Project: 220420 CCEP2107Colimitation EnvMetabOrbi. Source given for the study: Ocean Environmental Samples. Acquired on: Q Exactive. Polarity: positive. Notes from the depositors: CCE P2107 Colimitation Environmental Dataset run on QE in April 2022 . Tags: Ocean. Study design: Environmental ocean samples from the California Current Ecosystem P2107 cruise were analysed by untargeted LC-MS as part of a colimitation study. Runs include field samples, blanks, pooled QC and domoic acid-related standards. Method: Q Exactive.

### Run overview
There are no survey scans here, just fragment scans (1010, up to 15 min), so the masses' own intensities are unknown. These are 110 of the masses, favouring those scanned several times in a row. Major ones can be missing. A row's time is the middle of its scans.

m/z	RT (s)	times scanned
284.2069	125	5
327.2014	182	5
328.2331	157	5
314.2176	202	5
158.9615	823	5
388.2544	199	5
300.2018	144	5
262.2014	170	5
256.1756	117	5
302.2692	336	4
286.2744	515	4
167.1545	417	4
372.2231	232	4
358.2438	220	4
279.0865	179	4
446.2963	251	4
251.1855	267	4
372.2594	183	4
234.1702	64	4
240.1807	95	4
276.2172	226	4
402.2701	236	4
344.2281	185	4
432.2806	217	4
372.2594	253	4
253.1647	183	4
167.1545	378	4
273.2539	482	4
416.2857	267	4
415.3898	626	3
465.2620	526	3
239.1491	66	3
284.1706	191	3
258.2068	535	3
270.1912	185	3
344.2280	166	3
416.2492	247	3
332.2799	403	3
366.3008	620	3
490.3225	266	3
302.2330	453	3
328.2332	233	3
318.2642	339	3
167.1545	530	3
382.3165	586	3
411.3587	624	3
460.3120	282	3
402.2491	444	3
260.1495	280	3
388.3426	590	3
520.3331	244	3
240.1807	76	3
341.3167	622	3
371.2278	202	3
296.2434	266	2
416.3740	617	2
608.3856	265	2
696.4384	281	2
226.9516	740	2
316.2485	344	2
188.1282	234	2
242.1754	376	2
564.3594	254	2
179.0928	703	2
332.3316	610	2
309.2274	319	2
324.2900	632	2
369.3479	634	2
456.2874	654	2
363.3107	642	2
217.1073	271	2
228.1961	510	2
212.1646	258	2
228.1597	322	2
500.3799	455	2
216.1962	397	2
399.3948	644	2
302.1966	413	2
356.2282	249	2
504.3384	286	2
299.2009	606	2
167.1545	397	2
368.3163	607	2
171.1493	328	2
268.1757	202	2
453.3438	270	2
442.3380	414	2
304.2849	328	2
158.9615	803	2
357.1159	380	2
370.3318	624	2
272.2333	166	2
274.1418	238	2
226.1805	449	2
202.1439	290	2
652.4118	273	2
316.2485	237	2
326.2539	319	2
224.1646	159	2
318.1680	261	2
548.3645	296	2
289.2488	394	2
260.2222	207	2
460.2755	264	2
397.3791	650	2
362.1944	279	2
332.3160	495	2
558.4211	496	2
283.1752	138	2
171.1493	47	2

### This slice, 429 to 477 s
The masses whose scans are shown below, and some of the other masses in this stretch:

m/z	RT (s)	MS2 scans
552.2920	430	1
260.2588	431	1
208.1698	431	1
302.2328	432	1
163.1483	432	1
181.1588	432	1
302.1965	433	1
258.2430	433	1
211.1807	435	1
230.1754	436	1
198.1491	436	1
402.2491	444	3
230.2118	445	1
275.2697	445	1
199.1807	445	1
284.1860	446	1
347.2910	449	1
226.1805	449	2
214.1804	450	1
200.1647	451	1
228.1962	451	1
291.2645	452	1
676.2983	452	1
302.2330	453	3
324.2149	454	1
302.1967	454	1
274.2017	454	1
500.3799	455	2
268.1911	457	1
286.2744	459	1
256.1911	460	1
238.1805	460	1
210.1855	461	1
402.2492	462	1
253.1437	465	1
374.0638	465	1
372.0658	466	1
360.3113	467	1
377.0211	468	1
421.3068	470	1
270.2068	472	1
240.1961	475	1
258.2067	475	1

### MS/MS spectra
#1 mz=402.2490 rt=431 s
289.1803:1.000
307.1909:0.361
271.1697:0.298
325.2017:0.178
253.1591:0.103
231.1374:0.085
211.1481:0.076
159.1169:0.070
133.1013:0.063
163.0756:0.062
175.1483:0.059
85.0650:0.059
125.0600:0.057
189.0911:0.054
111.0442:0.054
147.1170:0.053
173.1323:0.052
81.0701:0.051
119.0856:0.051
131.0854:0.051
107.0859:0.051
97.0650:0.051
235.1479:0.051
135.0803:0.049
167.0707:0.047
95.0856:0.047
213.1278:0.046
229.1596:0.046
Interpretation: C20H36NO7+; most likely C20H32O7 as [M+NH4]+. No structure assigned.
Peak assignments: 81.0701 C6H9+; 85.0650 C5H9O+; 95.0856 C7H11+; 97.0650 C6H9O+; 107.0859 C8H11+; 111.0442 C6H7O2+; 119.0856 C9H11+; 125.0600 C7H9O2+; 131.0854 C10H11+; 133.1013 C10H13+; 135.0803 C9H11O+; 147.1170 C11H15+; 159.1169 C12H15+; 163.0756 C10H11O2+; 167.0707 C9H11O3+; 173.1323 C13H17+; 175.1483 C13H19+; 189.0911 C12H13O2+; 211.1481 C16H19+; 213.1278 C15H17O+; 253.1591 C18H21O+; 271.1697 C18H23O2+; 289.1803 C18H25O3+; 307.1909 C18H27O4+; 325.2017 C18H29O5+ (C2H7NO2 lost)

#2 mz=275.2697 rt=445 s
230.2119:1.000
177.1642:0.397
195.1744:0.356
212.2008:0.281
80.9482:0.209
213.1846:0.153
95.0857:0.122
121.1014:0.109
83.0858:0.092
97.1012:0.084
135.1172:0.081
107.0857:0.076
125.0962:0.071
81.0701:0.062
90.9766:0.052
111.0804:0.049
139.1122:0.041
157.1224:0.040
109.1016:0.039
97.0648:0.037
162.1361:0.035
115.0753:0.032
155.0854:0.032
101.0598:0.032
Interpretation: Mass differences fit C2H7N to 230.2119. Fragments with one fitting formula: 97.1012 C7H13+, 83.0858 C6H11+. Ranked ion formulas (unconfirmed): C15H35N2O2+, score 0.12.

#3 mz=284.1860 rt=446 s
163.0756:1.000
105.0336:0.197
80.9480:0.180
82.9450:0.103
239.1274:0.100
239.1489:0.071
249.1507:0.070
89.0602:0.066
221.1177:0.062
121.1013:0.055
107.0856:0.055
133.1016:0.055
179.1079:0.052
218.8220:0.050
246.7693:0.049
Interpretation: Tentative composition C15H26NO4+. Some main peaks are unassigned, so the spectrum may be mixed.

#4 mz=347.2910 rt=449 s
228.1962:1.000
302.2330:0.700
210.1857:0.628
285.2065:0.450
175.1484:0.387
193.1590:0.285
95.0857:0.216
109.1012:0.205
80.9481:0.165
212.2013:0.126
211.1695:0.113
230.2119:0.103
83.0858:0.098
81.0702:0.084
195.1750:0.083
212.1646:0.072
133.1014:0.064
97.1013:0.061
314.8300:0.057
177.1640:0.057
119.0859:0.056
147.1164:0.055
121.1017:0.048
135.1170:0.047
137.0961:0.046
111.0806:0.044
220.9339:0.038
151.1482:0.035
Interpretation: Mass differences fit C2H7N to 302.2330. Fragments with one fitting formula: 133.1014 C10H13+, 119.0859 C9H11+, 109.1012 C8H13+, 97.1013 C7H13+, 95.0857 C7H11+, 83.0858 C6H11+, 81.0702 C6H9+. Ranked ion formulas (unconfirmed): C18H39N2O4+, score 0.08.

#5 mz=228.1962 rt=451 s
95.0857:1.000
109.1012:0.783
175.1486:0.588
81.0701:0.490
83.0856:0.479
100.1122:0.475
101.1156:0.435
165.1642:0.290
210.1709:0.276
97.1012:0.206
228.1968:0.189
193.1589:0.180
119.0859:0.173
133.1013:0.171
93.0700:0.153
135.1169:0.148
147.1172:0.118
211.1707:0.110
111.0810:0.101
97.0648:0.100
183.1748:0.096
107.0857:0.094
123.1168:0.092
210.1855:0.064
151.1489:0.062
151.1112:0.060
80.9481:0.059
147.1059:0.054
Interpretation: Ion formula C13H26NO2+; adduct and structure open. Likely class: Fatty Acyls.
Peak assignments: 81.0701 C6H9+; 83.0856 C6H11+; 93.0700 C7H9+; 95.0857 C7H11+; 97.0648 C6H9O+; 97.1012 C7H13+; 100.1122 C6H14N+; 107.0857 C8H11+; 109.1012 C8H13+; 111.0810 C7H11O+; 119.0859 C9H11+; 123.1168 C9H15+; 133.1013 C10H13+; 135.1169 C10H15+; 147.1172 C11H15+; 151.1112 C10H15O+; 151.1489 C11H19+ (C2H7NO2 lost); 165.1642 C12H21+ (CH5NO2 lost); 175.1486 C13H19+ (2 H2O + NH3 lost); 183.1748 C12H23O+ (CH3NO lost); 193.1589 C13H21O+ (H2O + NH3 lost); 210.1855 C13H24NO+ (H2O lost); 228.1968 C13H26NO2+ (precursor)

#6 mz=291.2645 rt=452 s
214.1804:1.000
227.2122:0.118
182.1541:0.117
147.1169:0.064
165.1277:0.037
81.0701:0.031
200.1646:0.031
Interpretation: Ranked ion formulas (unconfirmed): C15H35N2O3+, score 0.33.

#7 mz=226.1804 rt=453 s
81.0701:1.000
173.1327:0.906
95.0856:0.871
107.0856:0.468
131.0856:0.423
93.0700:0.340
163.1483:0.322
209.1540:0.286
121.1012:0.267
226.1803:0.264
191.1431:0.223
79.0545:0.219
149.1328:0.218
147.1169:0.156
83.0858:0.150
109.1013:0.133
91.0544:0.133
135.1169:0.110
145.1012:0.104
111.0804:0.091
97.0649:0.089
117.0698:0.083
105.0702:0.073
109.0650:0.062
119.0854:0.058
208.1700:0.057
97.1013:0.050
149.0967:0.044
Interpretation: Level 3: related to the [M+H-H2O]+ ion of Brassylic acid, O=C(O)CCCCCCCCCCCC(=O)O, with +HN -O (-0.9840 Da). Ion formula C13H24NO2+. Reads as O replaced by NH (such as acid to amide). The scaffold is a hypothesis.
Peak assignments: 79.0545 C6H7+; 81.0701 C6H9+; 83.0858 C6H11+; 91.0544 C7H7+; 93.0700 C7H9+; 95.0856 C7H11+; 97.0649 C6H9O+; 97.1013 C7H13+; 105.0702 C8H9+; 107.0856 C8H11+; 109.1013 C8H13+; 111.0804 C7H11O+; 117.0698 C9H9+; 119.0854 C9H11+; 121.1012 C9H13+; 131.0856 C10H11+; 135.1169 C10H15+ (C3H9NO2 lost); 145.1012 C11H13+; 147.1169 C11H15+; 149.1328 C11H17+ (C2H7NO2 lost); 163.1483 C12H19+ (CH5NO2 lost); 173.1327 C13H17+ (2 H2O + NH3 lost); 191.1431 C13H19O+ (H2O + NH3 lost); 208.1700 C13H22NO+ (H2O lost); 209.1540 C13H21O2+ (NH3 lost); 226.1803 C13H24NO2+ (precursor)

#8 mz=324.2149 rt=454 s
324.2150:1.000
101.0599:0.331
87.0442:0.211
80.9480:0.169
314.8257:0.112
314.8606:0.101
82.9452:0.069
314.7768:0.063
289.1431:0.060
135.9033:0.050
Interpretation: Ion formula C16H31NNaO4+; adduct and structure open. Another ion of the same compound would help confirm this.

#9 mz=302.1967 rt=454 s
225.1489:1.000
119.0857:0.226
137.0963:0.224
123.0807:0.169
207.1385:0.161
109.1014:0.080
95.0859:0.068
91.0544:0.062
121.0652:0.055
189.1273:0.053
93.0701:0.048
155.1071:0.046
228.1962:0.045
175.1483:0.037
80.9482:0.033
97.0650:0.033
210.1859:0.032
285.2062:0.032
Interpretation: C15H28NO5+; most likely C15H24O5 as [M+NH4]+. No structure assigned.
Peak assignments: 91.0544 C7H7+; 93.0701 C7H9+; 95.0859 C7H11+; 109.1014 C8H13+; 119.0857 C9H11+; 121.0652 C8H9O+; 123.0807 C8H11O+; 137.0963 C9H13O+; 155.1071 C9H15O2+; 189.1273 C13H17O+; 207.1385 C13H19O2+; 225.1489 C13H21O3+ (C2H7NO2 lost); 228.1962 C13H26NO2+ (C2H2O3 lost)

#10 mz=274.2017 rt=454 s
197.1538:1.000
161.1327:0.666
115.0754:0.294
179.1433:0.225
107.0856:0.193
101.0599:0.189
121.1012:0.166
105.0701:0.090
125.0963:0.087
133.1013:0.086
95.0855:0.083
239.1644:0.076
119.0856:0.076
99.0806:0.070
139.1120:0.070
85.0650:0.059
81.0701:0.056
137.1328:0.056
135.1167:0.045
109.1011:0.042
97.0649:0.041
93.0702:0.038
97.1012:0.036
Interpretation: Ion formula C14H28NO4+; adduct and structure open.
Peak assignments: 81.0701 C6H9+; 85.0650 C5H9O+; 95.0855 C7H11+; 97.0649 C6H9O+; 99.0806 C6H11O+; 101.0599 C5H9O2+; 105.0701 C8H9+; 107.0856 C8H11+; 109.1011 C8H13+; 115.0754 C6H11O2+; 119.0856 C9H11+; 121.1012 C9H13+; 125.0963 C8H13O+; 133.1013 C10H13+; 135.1167 C10H15+; 137.1328 C10H17+; 139.1120 C9H15O+; 161.1327 C12H17+; 179.1433 C12H19O+; 197.1538 C12H21O2+ (C2H7NO2 lost); 239.1644 C14H23O3+ (H2O + NH3 lost)

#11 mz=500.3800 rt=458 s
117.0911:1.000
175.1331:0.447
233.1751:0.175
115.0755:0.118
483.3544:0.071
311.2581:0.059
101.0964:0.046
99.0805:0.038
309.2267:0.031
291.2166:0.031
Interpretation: [M+NH4]+ of C24H50O9, probably PPG (8), CC(O)COC(C)COC(C)COC(C)COC(C)COC(C)COC(C)COC(C)CO.
Candidates for C24H50O9 [M+NH4]+, with the chance of each: 0.77 PPG (8), CC(O)COC(C)COC(C)COC(C)COC(C)COC(C)COC(C)COC(C)CO; 0.05 OCCCOCCCOCCCOCCCOCCCOCCCOCCCOCCCO; 0.04 CC(O)COC(C)COC(C)COC(C)COCC(C)OCC(C)OCC(C)OCC(C)O; 0.14 not listed
Peak assignments: 101.0964 C6H13O+; 115.0755 C6H11O2+; 117.0911 C6H13O2+; 175.1331 C9H19O3+; 233.1751 C12H25O4+; 483.3544 C24H51O9+ (NH3 lost)

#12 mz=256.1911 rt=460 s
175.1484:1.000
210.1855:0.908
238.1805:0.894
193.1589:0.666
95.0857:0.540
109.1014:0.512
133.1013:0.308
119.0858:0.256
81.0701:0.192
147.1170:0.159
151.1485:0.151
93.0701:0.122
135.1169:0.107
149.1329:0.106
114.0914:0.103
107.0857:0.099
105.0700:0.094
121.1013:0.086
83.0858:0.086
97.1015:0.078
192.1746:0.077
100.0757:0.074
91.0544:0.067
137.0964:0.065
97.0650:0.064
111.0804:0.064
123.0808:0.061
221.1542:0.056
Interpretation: C14H26NO3+; most likely C14H25NO3 as [M+H]+. No structure assigned.
Peak assignments: 81.0701 C6H9+; 83.0858 C6H11+; 91.0544 C7H7+; 93.0701 C7H9+; 95.0857 C7H11+; 97.0650 C6H9O+; 97.1015 C7H13+; 100.0757 C5H10NO+; 105.0700 C8H9+; 107.0857 C8H11+; 109.1014 C8H13+; 111.0804 C7H11O+; 114.0914 C6H12NO+; 119.0858 C9H11+; 121.1013 C9H13+; 123.0808 C8H11O+; 133.1013 C10H13+; 135.1169 C10H15+; 137.0964 C9H13O+; 147.1170 C11H15+; 149.1329 C11H17+; 151.1485 C11H19+; 175.1484 C13H19+; 192.1746 C13H22N+ (CH2O2 + H2O lost); 193.1589 C13H21O+ (CH5NO2 lost); 210.1855 C13H24NO+ (CH2O2 lost); 221.1542 C14H21O2+ (H2O + NH3 lost); 238.1805 C14H24NO2+ (H2O lost)

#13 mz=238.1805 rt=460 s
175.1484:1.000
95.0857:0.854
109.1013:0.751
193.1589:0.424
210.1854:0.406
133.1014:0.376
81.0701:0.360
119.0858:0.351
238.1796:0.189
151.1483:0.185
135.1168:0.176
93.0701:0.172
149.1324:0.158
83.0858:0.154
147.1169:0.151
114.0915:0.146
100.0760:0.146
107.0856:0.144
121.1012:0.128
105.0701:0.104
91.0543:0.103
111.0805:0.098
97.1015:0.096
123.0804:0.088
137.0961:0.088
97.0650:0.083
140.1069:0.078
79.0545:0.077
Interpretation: Appears at about the same time as scan 12, and together they fit one molecule, C14H25NO3, as [M+H]+ there and [M+H-H2O]+ here. The ion is then C14H24NO2+.
Peak assignments: 79.0545 C6H7+; 81.0701 C6H9+; 83.0858 C6H11+; 91.0543 C7H7+; 93.0701 C7H9+; 95.0857 C7H11+; 97.0650 C6H9O+; 97.1015 C7H13+; 100.0760 C5H10NO+; 105.0701 C8H9+; 107.0856 C8H11+; 109.1013 C8H13+; 111.0805 C7H11O+; 114.0915 C6H12NO+; 119.0858 C9H11+; 121.1012 C9H13+; 123.0804 C8H11O+; 133.1014 C10H13+; 135.1168 C10H15+; 137.0961 C9H13O+; 140.1069 C8H14NO+ (C6H10O lost); 147.1169 C11H15+ (C3H9NO2 lost); 149.1324 C11H17+ (C3H7NO2 lost); 151.1483 C11H19+ (C3H5NO2 lost); 175.1484 C13H19+ (CH5NO2 lost); 193.1589 C13H21O+ (CH3NO lost); 210.1854 C13H24NO+ (CO lost); 238.1796 C14H24NO2+ (precursor)

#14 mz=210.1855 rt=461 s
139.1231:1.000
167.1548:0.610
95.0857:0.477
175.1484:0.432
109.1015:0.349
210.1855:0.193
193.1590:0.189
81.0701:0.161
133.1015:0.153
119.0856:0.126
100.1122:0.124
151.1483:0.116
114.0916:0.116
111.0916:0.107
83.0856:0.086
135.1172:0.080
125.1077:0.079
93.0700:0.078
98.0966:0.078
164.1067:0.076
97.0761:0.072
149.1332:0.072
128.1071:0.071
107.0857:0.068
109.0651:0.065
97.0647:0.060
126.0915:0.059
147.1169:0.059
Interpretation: Tentative composition C13H24NO+.
Candidates for C13H25NO2 [M+H-H2O]+, with the chance of each: 0.18 13-aminotridec-8-enoic acid, NCCCCC=CCCCCCCC(=O)O; 0.82 not listed
Peak assignments: 81.0701 C6H9+; 83.0856 C6H11+; 93.0700 C7H9+; 95.0857 C7H11+; 97.0647 C6H9O+; 98.0966 C6H12N+; 100.1122 C6H14N+; 107.0857 C8H11+; 109.0651 C7H9O+; 109.1015 C8H13+; 114.0916 C6H12NO+ (C7H12 lost); 126.0915 C7H12NO+ (C6H12 lost); 128.1071 C7H14NO+ (C6H10 lost); 133.1015 C10H13+; 135.1172 C10H15+ (C3H9NO lost); 147.1169 C11H15+; 149.1332 C11H17+ (C2H7NO lost); 151.1483 C11H19+ (C2H5NO lost); 175.1484 C13H19+ (H2O + NH3 lost); 193.1590 C13H21O+ (NH3 lost); 210.1855 C13H24NO+ (precursor)

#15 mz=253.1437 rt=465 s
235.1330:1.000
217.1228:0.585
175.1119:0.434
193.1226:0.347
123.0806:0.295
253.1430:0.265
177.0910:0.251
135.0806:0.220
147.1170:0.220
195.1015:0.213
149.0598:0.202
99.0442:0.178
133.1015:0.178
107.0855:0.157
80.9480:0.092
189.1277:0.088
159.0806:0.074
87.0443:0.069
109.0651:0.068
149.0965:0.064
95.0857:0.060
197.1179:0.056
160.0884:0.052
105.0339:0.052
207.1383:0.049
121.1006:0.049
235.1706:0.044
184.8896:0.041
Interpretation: C14H21O4+; most likely C14H20O4 as [M+H]+. No structure assigned.
Peak assignments: 87.0443 C4H7O2+; 95.0857 C7H11+; 99.0442 C5H7O2+; 105.0339 C7H5O+; 107.0855 C8H11+; 109.0651 C7H9O+; 121.1006 C9H13+; 123.0806 C8H11O+; 133.1015 C10H13+; 135.0806 C9H11O+; 147.1170 C11H15+; 149.0598 C9H9O2+; 149.0965 C10H13O+; 159.0806 C11H11O+; 175.1119 C12H15O+ (C2H6O3 lost); 177.0910 C11H13O2+ (C3H8O2 lost); 189.1277 C13H17O+ (CH2O2 + H2O lost); 193.1226 C12H17O2+ (C2H4O2 lost); 195.1015 C11H15O3+ (C3H6O lost); 197.1179 C11H17O3+ (C3H4O lost); 207.1383 C13H19O2+ (CH2O2 lost); 217.1228 C14H17O2+ (2 H2O lost); 235.1330 C14H19O3+ (H2O lost); 253.1430 C14H21O4+ (precursor)

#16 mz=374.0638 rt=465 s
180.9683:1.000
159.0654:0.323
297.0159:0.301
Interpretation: Ranked ion formulas (unconfirmed): C14H17NO9P+, score 0.79; C16H17KNO7+, score 0.21. The first would be C14H16NO9P as [M+H]+. Assuming C14H17NO9P+: fragment formulas: 297.0159 C12H10O7P+, 159.0654 C7H11O4+.

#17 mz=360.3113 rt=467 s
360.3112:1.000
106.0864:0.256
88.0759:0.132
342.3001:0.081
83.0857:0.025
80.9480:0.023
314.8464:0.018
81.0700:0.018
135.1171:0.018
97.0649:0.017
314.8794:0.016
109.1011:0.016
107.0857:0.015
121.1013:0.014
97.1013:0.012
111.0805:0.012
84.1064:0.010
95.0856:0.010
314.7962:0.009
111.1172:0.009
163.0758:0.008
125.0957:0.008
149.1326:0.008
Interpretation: C20H42NO4+; most likely C20H41NO4 as [M+H]+. No structure assigned.
Candidates for C20H41NO4 [M+H]+, with the chance of each: 0.51 16-hydroxy-N,N-bis(2-hydroxyethyl)hexadecanamide, O=C(CCCCCCCCCCCCCCCO)N(CCO)CCO; 0.49 not listed
Peak assignments: 81.0700 C6H9+; 83.0857 C6H11+; 88.0759 C4H10NO+; 97.0649 C6H9O+; 97.1013 C7H13+; 106.0864 C4H12NO2+; 107.0857 C8H11+; 109.1011 C8H13+; 111.0805 C7H11O+; 121.1013 C9H13+; 135.1171 C10H15+; 342.3001 C20H40NO3+ (H2O lost); 360.3112 C20H42NO4+ (precursor)

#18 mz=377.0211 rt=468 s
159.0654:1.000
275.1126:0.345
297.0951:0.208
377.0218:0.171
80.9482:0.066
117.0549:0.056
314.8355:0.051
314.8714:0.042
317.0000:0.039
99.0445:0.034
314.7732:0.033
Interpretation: Fragments with one fitting formula: 159.0654 C7H11O4+, 117.0549 C5H9O3+.

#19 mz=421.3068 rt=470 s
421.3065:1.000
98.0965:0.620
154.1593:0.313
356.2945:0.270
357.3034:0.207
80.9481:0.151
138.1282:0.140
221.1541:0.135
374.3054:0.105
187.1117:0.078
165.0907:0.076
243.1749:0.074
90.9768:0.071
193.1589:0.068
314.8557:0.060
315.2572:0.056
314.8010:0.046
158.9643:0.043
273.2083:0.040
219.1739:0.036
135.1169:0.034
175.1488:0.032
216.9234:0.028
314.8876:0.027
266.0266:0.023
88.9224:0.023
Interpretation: Ranked ion formulas (unconfirmed): C24H41N2O4+, score 0.52. The first would be C24H40N2O4 as [M+H]+. Assuming C24H41N2O4+: fragments: 243.1749 C17H23O+, 221.1541 C14H21O2+, 219.1739 C15H23O+, 193.1589 C13H21O+, 187.1117 C13H15O+, 175.1488 C13H19+, 165.0907 C10H13O2+, 154.1593 C10H20N+, 138.1282 C9H16N+, 135.1169 C10H15+, 98.0965 C6H12N+.

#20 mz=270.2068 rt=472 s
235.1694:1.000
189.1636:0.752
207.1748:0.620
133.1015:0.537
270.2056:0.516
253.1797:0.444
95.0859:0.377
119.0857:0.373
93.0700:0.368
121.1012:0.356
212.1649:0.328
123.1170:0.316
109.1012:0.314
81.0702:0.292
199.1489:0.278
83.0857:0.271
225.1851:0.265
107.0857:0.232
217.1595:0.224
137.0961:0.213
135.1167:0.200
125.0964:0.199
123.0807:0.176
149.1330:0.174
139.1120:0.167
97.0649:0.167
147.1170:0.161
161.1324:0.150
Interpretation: Ion formula C15H28NO3+; adduct and structure open.
Peak assignments: 81.0702 C6H9+; 83.0857 C6H11+; 93.0700 C7H9+; 95.0859 C7H11+; 97.0649 C6H9O+; 107.0857 C8H11+; 109.1012 C8H13+; 119.0857 C9H11+; 121.1012 C9H13+; 123.0807 C8H11O+; 123.1170 C9H15+; 125.0964 C8H13O+; 133.1015 C10H13+; 135.1167 C10H15+; 137.0961 C9H13O+; 139.1120 C9H15O+; 147.1170 C11H15+; 149.1330 C11H17+; 161.1324 C12H17+; 189.1636 C14H21+; 199.1489 C15H19+; 207.1748 C14H23O+ (CH5NO2 lost); 212.1649 C12H22NO2+ (C3H6O lost); 217.1595 C15H21O+ (2 H2O + NH3 lost); 225.1851 C14H25O2+ (CH3NO lost); 235.1694 C15H23O2+ (H2O + NH3 lost); 253.1797 C15H25O3+ (NH3 lost); 270.2056 C15H28NO3+ (precursor)

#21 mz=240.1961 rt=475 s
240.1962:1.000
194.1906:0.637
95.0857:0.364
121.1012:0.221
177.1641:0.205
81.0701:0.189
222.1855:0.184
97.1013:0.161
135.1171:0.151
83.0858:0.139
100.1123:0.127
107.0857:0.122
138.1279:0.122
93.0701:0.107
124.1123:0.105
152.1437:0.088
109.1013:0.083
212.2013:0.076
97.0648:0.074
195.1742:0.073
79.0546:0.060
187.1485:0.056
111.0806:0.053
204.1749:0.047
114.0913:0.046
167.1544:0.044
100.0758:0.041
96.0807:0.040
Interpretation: Ion formula C14H26NO2+; adduct and structure open.
Peak assignments: 79.0546 C6H7+; 81.0701 C6H9+; 83.0858 C6H11+; 93.0701 C7H9+; 95.0857 C7H11+; 96.0807 C6H10N+; 97.0648 C6H9O+; 97.1013 C7H13+; 100.0758 C5H10NO+; 100.1123 C6H14N+; 107.0857 C8H11+; 109.1013 C8H13+; 111.0806 C7H11O+; 114.0913 C6H12NO+; 121.1012 C9H13+; 124.1123 C8H14N+; 135.1171 C10H15+; 138.1279 C9H16N+; 152.1437 C10H18N+ (C4H8O2 lost); 177.1641 C13H21+ (CH5NO2 lost); 187.1485 C14H19+ (2 H2O + NH3 lost); 194.1906 C13H24N+ (CH2O2 lost); 195.1742 C13H23O+ (CH3NO lost); 204.1749 C14H22N+ (2 H2O lost); 212.2013 C13H26NO+ (CO lost); 222.1855 C14H24NO+ (H2O lost); 240.1962 C14H26NO2+ (precursor)

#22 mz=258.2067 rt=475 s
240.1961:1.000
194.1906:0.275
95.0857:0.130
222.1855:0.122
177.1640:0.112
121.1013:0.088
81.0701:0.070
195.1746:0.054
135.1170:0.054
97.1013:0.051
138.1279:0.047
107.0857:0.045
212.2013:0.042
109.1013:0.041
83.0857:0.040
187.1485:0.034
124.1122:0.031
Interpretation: C14H28NO3+; most likely C14H27NO3 as [M+H]+. No structure assigned.
Candidates for C14H27NO3 [M+H]+, with the chance of each: 0.12 14-amino-14-oxotetradecanoic acid, NC(=O)CCCCCCCCCCCCC(=O)O (in silico); 0.06 14-amino-7-oxotetradecanoic acid, NCCCCCCCC(=O)CCCCCC(=O)O; 0.82 not listed
Peak assignments: 81.0701 C6H9+; 83.0857 C6H11+; 95.0857 C7H11+; 97.1013 C7H13+; 107.0857 C8H11+; 109.1013 C8H13+; 121.1013 C9H13+; 135.1170 C10H15+; 138.1279 C9H16N+; 177.1640 C13H21+; 194.1906 C13H24N+ (CH2O2 + H2O lost); 195.1746 C13H23O+ (CH5NO2 lost); 212.2013 C13H26NO+ (CH2O2 lost); 222.1855 C14H24NO+ (2 H2O lost); 240.1961 C14H26NO2+ (H2O lost)

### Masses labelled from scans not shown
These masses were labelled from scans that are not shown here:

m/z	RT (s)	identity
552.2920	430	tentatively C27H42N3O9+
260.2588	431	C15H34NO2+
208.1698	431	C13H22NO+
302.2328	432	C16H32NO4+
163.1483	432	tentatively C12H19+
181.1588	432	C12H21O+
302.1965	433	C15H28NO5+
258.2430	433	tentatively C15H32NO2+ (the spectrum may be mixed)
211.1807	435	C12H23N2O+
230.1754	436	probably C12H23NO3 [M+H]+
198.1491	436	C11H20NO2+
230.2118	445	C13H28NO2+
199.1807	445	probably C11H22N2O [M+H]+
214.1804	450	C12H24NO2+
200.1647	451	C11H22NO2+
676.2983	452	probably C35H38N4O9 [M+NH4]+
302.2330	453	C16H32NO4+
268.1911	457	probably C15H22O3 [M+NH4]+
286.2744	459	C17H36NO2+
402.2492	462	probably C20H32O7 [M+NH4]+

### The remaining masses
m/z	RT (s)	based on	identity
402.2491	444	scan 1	probably C20H32O7 [M+NH4]+
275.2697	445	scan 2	unlabelled
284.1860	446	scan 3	tentatively C15H26NO4+ (the spectrum may be mixed)
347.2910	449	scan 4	unlabelled
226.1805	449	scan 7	C13H24NO2+
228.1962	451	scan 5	C13H26NO2+
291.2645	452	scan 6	unlabelled
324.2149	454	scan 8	probably C16H31NNaO4+
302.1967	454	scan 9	probably C15H24O5 [M+NH4]+
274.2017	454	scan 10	C14H28NO4+
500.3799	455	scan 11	likely PPG (8), C24H50O9 [M+NH4]+, usually a lab contaminant
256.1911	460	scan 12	probably C14H25NO3 [M+H]+
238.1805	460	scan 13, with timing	probably [M+H-H2O]+ of the molecule that gives 256.1911 (C14H25NO3)
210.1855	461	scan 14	tentatively C13H24NO+
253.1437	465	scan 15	probably C14H20O4 [M+H]+
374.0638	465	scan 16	unlabelled
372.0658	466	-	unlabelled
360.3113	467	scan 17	probably C20H41NO4 [M+H]+
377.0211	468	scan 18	unlabelled
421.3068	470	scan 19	unlabelled
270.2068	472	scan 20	C15H28NO3+
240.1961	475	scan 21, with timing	probably [M+H-H2O]+ of the molecule that gives 258.2067 (C14H27NO3)
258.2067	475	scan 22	probably C14H27NO3 [M+H]+

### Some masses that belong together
- At 460 s, 2 masses probably come from one molecule, C14H25NO3: 256.1911 [M+H]+ and 238.1805 [M+H-H2O]+.
- At 475 s, 2 masses probably come from one molecule, C14H27NO3: 258.2067 [M+H]+ and 240.1961 [M+H-H2O]+.